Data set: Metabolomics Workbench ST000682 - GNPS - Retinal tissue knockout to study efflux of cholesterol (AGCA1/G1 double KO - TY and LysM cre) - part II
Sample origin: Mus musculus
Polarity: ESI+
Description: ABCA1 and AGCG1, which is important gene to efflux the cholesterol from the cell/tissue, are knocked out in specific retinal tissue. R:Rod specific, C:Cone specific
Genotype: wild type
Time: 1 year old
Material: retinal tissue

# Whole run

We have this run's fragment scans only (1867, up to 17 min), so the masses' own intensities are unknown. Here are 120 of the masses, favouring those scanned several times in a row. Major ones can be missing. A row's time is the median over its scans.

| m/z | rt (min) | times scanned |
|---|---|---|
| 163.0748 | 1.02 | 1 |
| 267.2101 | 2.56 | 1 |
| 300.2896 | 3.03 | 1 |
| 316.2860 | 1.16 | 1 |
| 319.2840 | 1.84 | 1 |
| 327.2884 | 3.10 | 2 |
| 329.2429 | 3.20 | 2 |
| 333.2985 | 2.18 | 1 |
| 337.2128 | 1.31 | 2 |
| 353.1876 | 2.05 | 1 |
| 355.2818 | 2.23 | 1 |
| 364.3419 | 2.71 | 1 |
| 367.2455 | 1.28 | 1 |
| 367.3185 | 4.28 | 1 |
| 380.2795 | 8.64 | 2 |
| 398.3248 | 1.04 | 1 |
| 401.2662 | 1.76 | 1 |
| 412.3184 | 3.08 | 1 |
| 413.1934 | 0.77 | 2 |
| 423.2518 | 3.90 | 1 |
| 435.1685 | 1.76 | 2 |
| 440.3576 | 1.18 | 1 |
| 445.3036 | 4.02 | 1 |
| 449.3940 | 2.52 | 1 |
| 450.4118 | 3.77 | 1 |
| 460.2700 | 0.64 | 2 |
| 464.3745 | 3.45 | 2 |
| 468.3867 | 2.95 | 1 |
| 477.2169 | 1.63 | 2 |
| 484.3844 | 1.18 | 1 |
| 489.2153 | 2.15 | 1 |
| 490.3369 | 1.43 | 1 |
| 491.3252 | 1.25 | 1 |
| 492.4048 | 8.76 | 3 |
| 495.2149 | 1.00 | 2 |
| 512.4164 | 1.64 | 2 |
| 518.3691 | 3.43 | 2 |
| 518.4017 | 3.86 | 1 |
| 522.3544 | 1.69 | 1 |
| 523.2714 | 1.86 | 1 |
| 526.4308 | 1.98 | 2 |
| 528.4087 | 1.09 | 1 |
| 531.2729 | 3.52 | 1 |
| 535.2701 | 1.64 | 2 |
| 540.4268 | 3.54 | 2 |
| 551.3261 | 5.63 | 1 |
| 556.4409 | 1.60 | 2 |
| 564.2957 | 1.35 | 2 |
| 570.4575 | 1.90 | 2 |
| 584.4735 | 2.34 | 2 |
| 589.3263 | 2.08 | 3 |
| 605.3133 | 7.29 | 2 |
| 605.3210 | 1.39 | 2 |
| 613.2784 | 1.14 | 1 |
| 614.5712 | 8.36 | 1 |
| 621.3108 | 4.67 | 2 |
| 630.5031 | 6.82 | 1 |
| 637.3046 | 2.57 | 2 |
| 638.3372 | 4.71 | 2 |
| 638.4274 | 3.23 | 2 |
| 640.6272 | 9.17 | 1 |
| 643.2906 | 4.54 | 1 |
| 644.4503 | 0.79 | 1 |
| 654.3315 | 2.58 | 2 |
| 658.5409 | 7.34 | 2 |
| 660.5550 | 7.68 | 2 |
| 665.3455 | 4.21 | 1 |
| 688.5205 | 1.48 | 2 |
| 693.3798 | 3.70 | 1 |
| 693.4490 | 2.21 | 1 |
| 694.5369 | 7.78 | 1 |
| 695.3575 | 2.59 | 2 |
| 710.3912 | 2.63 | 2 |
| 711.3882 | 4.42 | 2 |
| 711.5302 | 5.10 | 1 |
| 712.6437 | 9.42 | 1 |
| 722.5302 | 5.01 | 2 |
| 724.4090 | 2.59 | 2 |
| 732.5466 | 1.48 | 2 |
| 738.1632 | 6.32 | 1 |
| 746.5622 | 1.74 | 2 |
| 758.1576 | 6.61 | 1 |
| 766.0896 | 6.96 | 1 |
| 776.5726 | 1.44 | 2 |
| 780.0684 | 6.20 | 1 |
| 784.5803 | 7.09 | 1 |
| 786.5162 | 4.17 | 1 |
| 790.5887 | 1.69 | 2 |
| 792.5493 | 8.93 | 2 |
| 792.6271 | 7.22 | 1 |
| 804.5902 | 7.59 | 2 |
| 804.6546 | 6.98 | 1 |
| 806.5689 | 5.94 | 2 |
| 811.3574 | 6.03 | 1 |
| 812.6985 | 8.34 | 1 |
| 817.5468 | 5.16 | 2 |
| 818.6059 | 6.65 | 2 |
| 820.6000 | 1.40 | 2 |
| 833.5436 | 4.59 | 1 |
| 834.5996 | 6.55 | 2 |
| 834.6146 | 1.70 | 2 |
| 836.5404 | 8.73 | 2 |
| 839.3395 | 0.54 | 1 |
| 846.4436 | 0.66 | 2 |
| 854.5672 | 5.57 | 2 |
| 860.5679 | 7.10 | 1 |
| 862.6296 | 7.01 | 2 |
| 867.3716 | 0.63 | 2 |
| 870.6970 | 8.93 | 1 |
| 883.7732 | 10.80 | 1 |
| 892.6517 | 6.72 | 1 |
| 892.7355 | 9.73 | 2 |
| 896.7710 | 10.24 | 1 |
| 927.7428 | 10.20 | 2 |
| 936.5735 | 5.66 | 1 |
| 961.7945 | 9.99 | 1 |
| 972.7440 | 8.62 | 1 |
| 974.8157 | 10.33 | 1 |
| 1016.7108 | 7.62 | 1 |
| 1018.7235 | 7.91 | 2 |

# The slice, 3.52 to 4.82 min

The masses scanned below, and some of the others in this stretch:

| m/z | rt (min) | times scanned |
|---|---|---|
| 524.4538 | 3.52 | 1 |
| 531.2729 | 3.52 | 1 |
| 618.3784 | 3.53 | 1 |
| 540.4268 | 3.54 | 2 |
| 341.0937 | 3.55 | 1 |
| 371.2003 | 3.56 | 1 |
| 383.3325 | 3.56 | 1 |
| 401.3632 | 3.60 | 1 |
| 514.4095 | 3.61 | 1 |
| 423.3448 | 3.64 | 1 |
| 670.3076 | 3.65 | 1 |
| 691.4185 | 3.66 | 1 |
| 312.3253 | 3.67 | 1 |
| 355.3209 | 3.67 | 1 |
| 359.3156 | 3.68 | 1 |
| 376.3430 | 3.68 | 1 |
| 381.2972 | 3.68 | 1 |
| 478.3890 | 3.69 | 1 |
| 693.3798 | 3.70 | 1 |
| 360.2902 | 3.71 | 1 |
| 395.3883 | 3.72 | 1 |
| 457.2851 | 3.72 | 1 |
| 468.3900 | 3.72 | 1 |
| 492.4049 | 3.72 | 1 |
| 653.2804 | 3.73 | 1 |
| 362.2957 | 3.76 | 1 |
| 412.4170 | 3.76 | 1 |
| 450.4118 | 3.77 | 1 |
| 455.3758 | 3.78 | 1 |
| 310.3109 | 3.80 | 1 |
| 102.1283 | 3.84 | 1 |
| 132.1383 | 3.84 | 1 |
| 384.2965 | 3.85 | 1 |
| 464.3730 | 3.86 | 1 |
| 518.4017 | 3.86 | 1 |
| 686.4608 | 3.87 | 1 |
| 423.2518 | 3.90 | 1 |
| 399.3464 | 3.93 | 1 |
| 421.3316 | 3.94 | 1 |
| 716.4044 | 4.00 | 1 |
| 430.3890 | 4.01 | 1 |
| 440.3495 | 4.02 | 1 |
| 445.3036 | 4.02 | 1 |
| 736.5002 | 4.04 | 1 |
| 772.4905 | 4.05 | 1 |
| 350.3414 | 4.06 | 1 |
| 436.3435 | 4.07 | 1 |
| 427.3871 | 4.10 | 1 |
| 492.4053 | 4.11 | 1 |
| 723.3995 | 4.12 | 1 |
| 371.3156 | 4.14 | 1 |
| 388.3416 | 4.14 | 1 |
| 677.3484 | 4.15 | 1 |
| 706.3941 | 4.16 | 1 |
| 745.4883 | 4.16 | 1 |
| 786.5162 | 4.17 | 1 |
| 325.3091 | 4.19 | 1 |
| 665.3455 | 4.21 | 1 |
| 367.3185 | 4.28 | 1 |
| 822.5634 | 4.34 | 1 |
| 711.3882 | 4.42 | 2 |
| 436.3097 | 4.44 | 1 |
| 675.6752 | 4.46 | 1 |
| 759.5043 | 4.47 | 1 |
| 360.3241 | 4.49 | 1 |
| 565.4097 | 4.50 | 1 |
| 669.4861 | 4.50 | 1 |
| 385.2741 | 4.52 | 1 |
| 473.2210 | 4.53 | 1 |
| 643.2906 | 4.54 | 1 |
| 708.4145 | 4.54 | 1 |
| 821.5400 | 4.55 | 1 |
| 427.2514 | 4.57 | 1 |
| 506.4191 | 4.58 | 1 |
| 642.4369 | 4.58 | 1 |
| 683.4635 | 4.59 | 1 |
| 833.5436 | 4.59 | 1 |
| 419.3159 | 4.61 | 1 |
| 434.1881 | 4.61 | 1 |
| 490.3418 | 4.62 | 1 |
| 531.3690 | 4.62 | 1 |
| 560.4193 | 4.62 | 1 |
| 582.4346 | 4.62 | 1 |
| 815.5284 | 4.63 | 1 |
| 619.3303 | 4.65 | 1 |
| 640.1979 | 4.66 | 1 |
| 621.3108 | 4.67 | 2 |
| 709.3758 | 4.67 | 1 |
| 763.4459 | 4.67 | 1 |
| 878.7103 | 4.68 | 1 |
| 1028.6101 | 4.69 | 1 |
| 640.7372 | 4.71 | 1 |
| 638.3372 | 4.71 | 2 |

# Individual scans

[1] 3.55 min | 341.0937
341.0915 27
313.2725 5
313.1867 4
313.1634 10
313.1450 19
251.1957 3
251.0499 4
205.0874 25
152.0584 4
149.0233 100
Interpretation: Candidate ion formulas, none certain: C19H18O4P+, score 0.37. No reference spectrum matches.

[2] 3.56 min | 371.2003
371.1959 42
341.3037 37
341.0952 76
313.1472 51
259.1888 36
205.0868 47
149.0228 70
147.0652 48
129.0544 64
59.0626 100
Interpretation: No confident formula. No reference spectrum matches.

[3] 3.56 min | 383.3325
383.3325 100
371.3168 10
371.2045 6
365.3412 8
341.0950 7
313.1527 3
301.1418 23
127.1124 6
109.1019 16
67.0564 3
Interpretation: By mass alone: 127.1124 C8H15O+, 109.1019 C8H13+. No confident formula. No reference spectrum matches.

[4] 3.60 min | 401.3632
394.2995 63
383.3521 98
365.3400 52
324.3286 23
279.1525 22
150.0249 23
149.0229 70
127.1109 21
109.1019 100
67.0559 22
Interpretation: Tentative composition C24H49O4+.

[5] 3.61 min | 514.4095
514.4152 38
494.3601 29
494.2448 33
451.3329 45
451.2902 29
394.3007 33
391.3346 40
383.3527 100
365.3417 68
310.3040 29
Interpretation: Tentative composition C29H56NO6+. A better scan would help confirm this.

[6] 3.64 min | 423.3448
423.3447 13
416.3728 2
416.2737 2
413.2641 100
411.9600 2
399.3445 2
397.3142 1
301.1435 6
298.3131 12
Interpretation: Tentative composition C24H48NaO4+. This ion alone may not settle the call. Much of the strong signal is not assigned to this ion.

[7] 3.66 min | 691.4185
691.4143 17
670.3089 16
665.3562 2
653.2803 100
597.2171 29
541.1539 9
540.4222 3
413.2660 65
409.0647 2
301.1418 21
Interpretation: Ion C40H60NaO8+, likely [M+Na]+ of C40H60O8; structure open. Much of the strong signal is not assigned to this ion.

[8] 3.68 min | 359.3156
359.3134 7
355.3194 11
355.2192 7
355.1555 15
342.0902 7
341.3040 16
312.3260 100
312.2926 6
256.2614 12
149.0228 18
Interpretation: Tentative composition C21H43O4+. Much of the strong signal is not assigned to this ion.

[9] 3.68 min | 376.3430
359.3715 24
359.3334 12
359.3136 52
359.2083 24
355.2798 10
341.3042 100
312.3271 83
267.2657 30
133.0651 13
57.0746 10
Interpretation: Tentative composition C21H46NO4+. A better scan would help confirm this.
Fragment ions:
- 341.3042 C21H41O3+
- 312.3271 C20H42NO+

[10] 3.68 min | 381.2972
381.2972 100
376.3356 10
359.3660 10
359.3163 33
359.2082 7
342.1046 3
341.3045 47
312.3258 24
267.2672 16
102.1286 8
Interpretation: Tentative composition C21H42NaO4+. This ion alone may not settle the call.

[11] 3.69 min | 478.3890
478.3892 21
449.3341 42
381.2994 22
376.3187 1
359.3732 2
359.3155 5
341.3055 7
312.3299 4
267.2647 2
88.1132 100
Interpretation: Ion formula C29H52NO4+; adduct and structure open. A better scan would help confirm this.

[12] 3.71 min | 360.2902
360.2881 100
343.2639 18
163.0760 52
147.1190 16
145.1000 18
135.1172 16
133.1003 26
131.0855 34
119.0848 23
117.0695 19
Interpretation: Ion formula C23H38NO2+; adduct and structure open.
Fragment ions:
- 360.2881 precursor
- 343.2639 C23H35O2+
- 163.0760 C10H11O2+
- 135.1172 C10H15+
- 131.0855 C10H11+
- 119.0848 C9H11+
- 117.0695 C9H9+

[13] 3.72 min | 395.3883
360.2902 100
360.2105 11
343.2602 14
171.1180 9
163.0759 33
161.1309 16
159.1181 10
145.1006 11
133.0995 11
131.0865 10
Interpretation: By mass alone: 171.1180 C13H15+, 145.1006 C11H13+, 131.0865 C10H11+. No confident formula. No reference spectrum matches.

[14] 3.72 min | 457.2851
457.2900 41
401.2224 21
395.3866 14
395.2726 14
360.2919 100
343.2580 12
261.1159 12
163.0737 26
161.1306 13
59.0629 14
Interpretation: Neutral losses: C4H8 to 401.2224. No confident formula. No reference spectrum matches.

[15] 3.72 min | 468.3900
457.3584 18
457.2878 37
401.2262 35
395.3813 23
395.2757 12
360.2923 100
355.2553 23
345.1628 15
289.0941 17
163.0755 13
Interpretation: Tentative composition C24H54NO7+. This spectrum alone may not be enough to confirm it.

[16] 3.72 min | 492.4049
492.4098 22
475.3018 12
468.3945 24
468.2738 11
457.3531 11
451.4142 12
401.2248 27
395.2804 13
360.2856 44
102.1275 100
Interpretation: Tentative composition C30H54NO4+. A better scan would help confirm this. Much of the strong signal is not assigned to this ion.

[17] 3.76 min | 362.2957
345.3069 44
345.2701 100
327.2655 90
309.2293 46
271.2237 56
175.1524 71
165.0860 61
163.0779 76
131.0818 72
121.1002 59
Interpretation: Neutral losses: NH3 to 345.2701. No confident formula. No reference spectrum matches.

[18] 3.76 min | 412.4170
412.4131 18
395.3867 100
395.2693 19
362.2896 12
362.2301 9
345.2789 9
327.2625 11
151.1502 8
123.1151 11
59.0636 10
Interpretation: Tentative composition C26H54NO2+. A better scan would help confirm this.
Fragment ions:
- 412.4131 precursor
- 395.3867 C26H51O2+

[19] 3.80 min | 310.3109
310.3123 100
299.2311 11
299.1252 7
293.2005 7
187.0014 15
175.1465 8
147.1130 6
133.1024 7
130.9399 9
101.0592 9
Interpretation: No confident formula. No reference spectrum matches.

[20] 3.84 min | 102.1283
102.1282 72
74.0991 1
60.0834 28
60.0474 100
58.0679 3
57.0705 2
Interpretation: Tentative composition C6H16N+. Much of the strong signal is not assigned to this ion.

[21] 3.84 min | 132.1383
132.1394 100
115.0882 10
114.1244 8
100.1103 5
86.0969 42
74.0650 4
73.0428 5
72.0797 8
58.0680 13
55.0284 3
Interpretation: Tentative composition C7H18NO+. This spectrum alone may not be enough to confirm it.

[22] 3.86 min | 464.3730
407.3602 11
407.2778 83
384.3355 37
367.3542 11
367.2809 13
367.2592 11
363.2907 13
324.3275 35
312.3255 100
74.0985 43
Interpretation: Tentative composition C28H50NO4+.

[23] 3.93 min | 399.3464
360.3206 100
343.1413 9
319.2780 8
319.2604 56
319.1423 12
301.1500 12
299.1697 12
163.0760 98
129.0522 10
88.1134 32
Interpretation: Tentative composition C24H47O4+.

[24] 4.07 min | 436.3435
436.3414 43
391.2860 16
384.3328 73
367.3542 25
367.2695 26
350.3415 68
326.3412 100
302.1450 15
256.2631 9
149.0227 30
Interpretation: Tentative composition C26H46NO4+. A better scan would help confirm this.

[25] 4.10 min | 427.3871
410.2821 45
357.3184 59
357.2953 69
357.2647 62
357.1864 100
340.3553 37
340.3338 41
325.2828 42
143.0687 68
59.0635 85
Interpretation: No confident formula. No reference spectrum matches.

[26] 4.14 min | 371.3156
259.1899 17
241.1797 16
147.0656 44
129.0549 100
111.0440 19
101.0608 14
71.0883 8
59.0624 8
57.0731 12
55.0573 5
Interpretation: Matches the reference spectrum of Di(2-ethylhexyl) adipate. Formula C22H42O4, ion [M+H]+, structure CCCCC(CC)COC(=O)CCCCC(=O)OCC(CC)CCCC. Belongs to Lipids and lipid-like molecules / Fatty Acyls.
Fragment ions:
- 259.1899 C14H27O4+
- 241.1797 C14H25O3+
- 147.0656 C6H11O4+
- 129.0549 C6H9O3+
- 111.0440 C6H7O2+
- 101.0608 C5H9O2+

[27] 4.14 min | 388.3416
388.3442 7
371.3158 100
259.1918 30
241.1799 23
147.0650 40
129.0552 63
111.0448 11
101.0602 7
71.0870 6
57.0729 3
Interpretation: Comes out with scan 26, and the two masses fit one molecule, C22H42O4, as [M+H]+ there and [M+NH4]+ here. So this ion is probably C22H46NO4+.
Fragment ions:
- 388.3442 precursor
- 371.3158 C22H43O4+
- 259.1918 C14H27O4+
- 147.0650 C6H11O4+
- 129.0552 C6H9O3+
- 111.0448 C6H7O2+
- 101.0602 C5H9O2+

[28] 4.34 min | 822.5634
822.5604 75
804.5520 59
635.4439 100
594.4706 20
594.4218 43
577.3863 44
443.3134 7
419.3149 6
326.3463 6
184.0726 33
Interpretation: Tentative composition C46H81NO9P+.
Fragment ions:
- 822.5604 precursor
- 804.5520 C46H79NO8P+
- 635.4439 C37H64O6P+
- 577.3863 C30H58O8P+
- 419.3149 C26H43O4+
- 184.0726 C5H15NO4P+

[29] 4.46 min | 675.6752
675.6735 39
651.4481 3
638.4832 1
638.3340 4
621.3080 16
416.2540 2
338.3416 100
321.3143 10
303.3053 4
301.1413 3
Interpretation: Ion formula C44H87N2O2+; adduct and structure open.
Fragment ions:
- 675.6735 precursor
- 338.3416 C22H44NO+
- 321.3143 C22H41O+
- 303.3053 C22H39+

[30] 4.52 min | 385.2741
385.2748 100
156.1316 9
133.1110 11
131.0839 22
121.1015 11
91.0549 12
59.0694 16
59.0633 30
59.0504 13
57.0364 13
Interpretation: Tentative composition C25H37O3+. A better scan would help confirm this.

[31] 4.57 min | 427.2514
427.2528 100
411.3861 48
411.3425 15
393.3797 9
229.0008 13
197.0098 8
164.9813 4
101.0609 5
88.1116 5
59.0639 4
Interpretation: By mass alone: 88.1116 C5H14N+. No confident formula. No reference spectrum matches.

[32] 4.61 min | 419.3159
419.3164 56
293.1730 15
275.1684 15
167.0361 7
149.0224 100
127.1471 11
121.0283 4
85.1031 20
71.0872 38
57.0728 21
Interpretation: Ion formula C26H43O4+; adduct and structure open. A better scan would help confirm this.

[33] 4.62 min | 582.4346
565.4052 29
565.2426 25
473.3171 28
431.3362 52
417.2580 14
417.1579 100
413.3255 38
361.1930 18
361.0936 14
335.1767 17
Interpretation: Tentative composition C33H60NO7+. Much of the strong signal is not assigned to this ion.

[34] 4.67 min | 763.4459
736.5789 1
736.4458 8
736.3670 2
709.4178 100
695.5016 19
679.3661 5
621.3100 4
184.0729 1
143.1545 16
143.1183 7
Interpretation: Neutral losses: 3 H2O to 709.4178. By mass alone: 143.1545 C8H19N2+, 143.1183 C7H15N2O+. No confident formula. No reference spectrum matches.

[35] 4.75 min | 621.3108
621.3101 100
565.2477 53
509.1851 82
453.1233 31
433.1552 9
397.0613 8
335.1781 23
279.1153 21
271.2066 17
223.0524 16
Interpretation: Ion C33H51O7P2+, likely [M+H]+ of C33H50O7P2; structure open. Likely class: Benzene and substituted derivatives.
Fragment ions:
- 621.3101 precursor
- 565.2477 C29H43O7P2+
- 509.1851 C25H35O7P2+
- 453.1233 C21H27O7P2+
- 433.1552 C19H31O7P2+
- 397.0613 C17H19O7P2+
- 279.1153 C15H20O3P+
- 271.2066 C19H27O+
- 223.0524 C11H12O3P+

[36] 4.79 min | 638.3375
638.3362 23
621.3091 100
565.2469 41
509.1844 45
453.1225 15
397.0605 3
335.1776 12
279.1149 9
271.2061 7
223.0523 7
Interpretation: Elutes with scan 35, and together they fit one molecule, C33H50O7P2, as [M+H]+ there and [M+NH4]+ here. That would make the ion C33H54NO7P2+.
Ranked candidates for C33H50O7P2 [M+NH4]+:
- CC(C)(C)c1ccc(OP2OCC3(CO2)COP(=O)(Oc2ccc(C(C)(C)C)cc2C(C)(C)C)OC3)c(C(C)(C)C)c1 (0.39)
- other (0.61)
Fragment ions:
- 638.3362 precursor
- 621.3091 C33H51O7P2+
- 565.2469 C29H43O7P2+
- 509.1844 C25H35O7P2+
- 453.1225 C21H27O7P2+
- 335.1776 C19H28O3P+
- 279.1149 C15H20O3P+
- 271.2061 C19H27O+
- 223.0523 C11H12O3P+

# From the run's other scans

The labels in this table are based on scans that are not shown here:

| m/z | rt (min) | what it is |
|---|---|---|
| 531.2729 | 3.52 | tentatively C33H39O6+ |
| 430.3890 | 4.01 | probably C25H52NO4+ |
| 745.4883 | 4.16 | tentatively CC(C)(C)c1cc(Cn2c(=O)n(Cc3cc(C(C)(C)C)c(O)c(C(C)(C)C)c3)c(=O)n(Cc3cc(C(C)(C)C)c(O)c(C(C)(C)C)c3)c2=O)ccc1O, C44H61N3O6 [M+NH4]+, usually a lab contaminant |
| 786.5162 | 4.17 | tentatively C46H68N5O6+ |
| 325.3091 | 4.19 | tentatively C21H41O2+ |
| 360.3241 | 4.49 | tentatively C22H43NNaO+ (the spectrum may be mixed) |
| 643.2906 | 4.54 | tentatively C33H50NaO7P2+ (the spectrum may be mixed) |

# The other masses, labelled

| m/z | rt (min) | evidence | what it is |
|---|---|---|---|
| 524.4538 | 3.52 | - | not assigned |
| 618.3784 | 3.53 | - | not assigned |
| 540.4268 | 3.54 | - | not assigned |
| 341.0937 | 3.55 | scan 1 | not assigned |
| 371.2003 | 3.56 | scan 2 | not assigned |
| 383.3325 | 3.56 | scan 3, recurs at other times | not assigned (perhaps background, or a peak's tail) |
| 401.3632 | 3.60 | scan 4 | tentatively C24H49O4+ |
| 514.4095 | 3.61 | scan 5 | tentatively C29H56NO6+ |
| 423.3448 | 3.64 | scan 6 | tentatively C24H48NaO4+ (the spectrum may be mixed) |
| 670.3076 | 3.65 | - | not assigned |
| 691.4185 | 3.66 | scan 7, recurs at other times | probably C40H60O8 [M+Na]+ (the spectrum may be mixed) (perhaps background, or a peak's tail) |
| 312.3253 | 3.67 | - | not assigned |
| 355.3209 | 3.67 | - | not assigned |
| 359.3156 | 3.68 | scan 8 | tentatively C21H43O4+ (the spectrum may be mixed) |
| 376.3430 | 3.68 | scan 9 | tentatively C21H46NO4+ |
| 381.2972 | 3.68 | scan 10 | tentatively C21H42NaO4+ |
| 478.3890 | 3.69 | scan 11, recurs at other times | probably C29H52NO4+ (perhaps background, or a peak's tail) |
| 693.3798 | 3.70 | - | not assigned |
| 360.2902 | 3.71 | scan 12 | C23H38NO2+ |
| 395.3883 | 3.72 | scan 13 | not assigned |
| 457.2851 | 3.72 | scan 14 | not assigned |
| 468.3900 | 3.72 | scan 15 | tentatively C24H54NO7+ |
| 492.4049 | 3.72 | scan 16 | tentatively C30H54NO4+ (the spectrum may be mixed) |
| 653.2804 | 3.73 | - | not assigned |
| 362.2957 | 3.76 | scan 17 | not assigned |
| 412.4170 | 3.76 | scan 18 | tentatively C26H54NO2+ |
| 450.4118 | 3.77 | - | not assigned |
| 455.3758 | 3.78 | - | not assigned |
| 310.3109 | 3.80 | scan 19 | not assigned |
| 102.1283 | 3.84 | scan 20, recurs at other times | tentatively C6H16N+ (the spectrum may be mixed) (perhaps background, or a peak's tail) |
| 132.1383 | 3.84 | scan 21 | tentatively C7H18NO+ |
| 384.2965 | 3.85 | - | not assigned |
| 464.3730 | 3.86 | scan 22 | tentatively C28H50NO4+ |
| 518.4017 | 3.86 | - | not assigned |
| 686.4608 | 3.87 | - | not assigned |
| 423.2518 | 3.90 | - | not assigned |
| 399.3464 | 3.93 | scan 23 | tentatively C24H47O4+ |
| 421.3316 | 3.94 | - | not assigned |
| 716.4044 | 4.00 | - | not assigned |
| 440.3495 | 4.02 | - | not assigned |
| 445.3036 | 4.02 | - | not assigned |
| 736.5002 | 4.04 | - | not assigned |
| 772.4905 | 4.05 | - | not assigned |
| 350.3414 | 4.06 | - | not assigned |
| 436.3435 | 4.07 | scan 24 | tentatively C26H46NO4+ |
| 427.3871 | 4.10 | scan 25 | not assigned |
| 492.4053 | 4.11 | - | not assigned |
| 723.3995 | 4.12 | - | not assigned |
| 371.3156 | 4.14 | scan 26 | putatively Di(2-ethylhexyl) adipate, C22H42O4 [M+H]+, usually a lab contaminant |
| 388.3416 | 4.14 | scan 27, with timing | probably [M+NH4]+ of the molecule that gives 371.3156 (putatively Di(2-ethylhexyl) adipate), usually a lab contaminant |
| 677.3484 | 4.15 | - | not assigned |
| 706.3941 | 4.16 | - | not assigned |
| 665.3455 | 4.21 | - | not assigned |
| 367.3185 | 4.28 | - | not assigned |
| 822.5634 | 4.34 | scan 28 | tentatively C46H81NO9P+ |
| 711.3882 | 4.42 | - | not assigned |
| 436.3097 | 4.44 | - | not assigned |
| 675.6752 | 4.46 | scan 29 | C44H87N2O2+ |
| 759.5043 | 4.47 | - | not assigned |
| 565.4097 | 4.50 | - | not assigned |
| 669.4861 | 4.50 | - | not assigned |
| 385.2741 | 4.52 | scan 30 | tentatively C25H37O3+ |
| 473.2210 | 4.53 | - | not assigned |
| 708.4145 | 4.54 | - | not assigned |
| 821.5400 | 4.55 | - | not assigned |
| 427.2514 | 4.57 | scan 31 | not assigned |
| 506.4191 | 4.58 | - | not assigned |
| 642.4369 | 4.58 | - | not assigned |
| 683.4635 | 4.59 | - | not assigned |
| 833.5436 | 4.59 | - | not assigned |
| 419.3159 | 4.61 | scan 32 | probably C26H43O4+ |
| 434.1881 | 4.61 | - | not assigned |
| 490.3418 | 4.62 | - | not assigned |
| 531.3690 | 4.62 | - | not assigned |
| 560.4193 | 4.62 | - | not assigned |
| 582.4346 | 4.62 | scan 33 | tentatively C33H60NO7+ (the spectrum may be mixed) |
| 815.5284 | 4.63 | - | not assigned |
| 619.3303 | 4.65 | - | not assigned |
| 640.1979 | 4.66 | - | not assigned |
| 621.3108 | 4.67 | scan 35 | probably C33H50O7P2 [M+H]+ |
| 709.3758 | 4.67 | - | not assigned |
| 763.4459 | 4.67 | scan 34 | not assigned |
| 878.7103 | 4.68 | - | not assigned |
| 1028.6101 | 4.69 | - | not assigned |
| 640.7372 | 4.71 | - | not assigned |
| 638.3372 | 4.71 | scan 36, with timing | probably [M+NH4]+ of the molecule that gives 621.3108 (C33H50O7P2) |

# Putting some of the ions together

- At 4.14 min, 2 masses probably come from one molecule, putatively Di(2-ethylhexyl) adipate (C22H42O4), usually a lab contaminant: 371.3156 [M+H]+ and 388.3416 [M+NH4]+.
- At 4.67 min, 2 masses probably come from one molecule, C33H50O7P2: 621.3108 [M+H]+ and 638.3372 [M+NH4]+.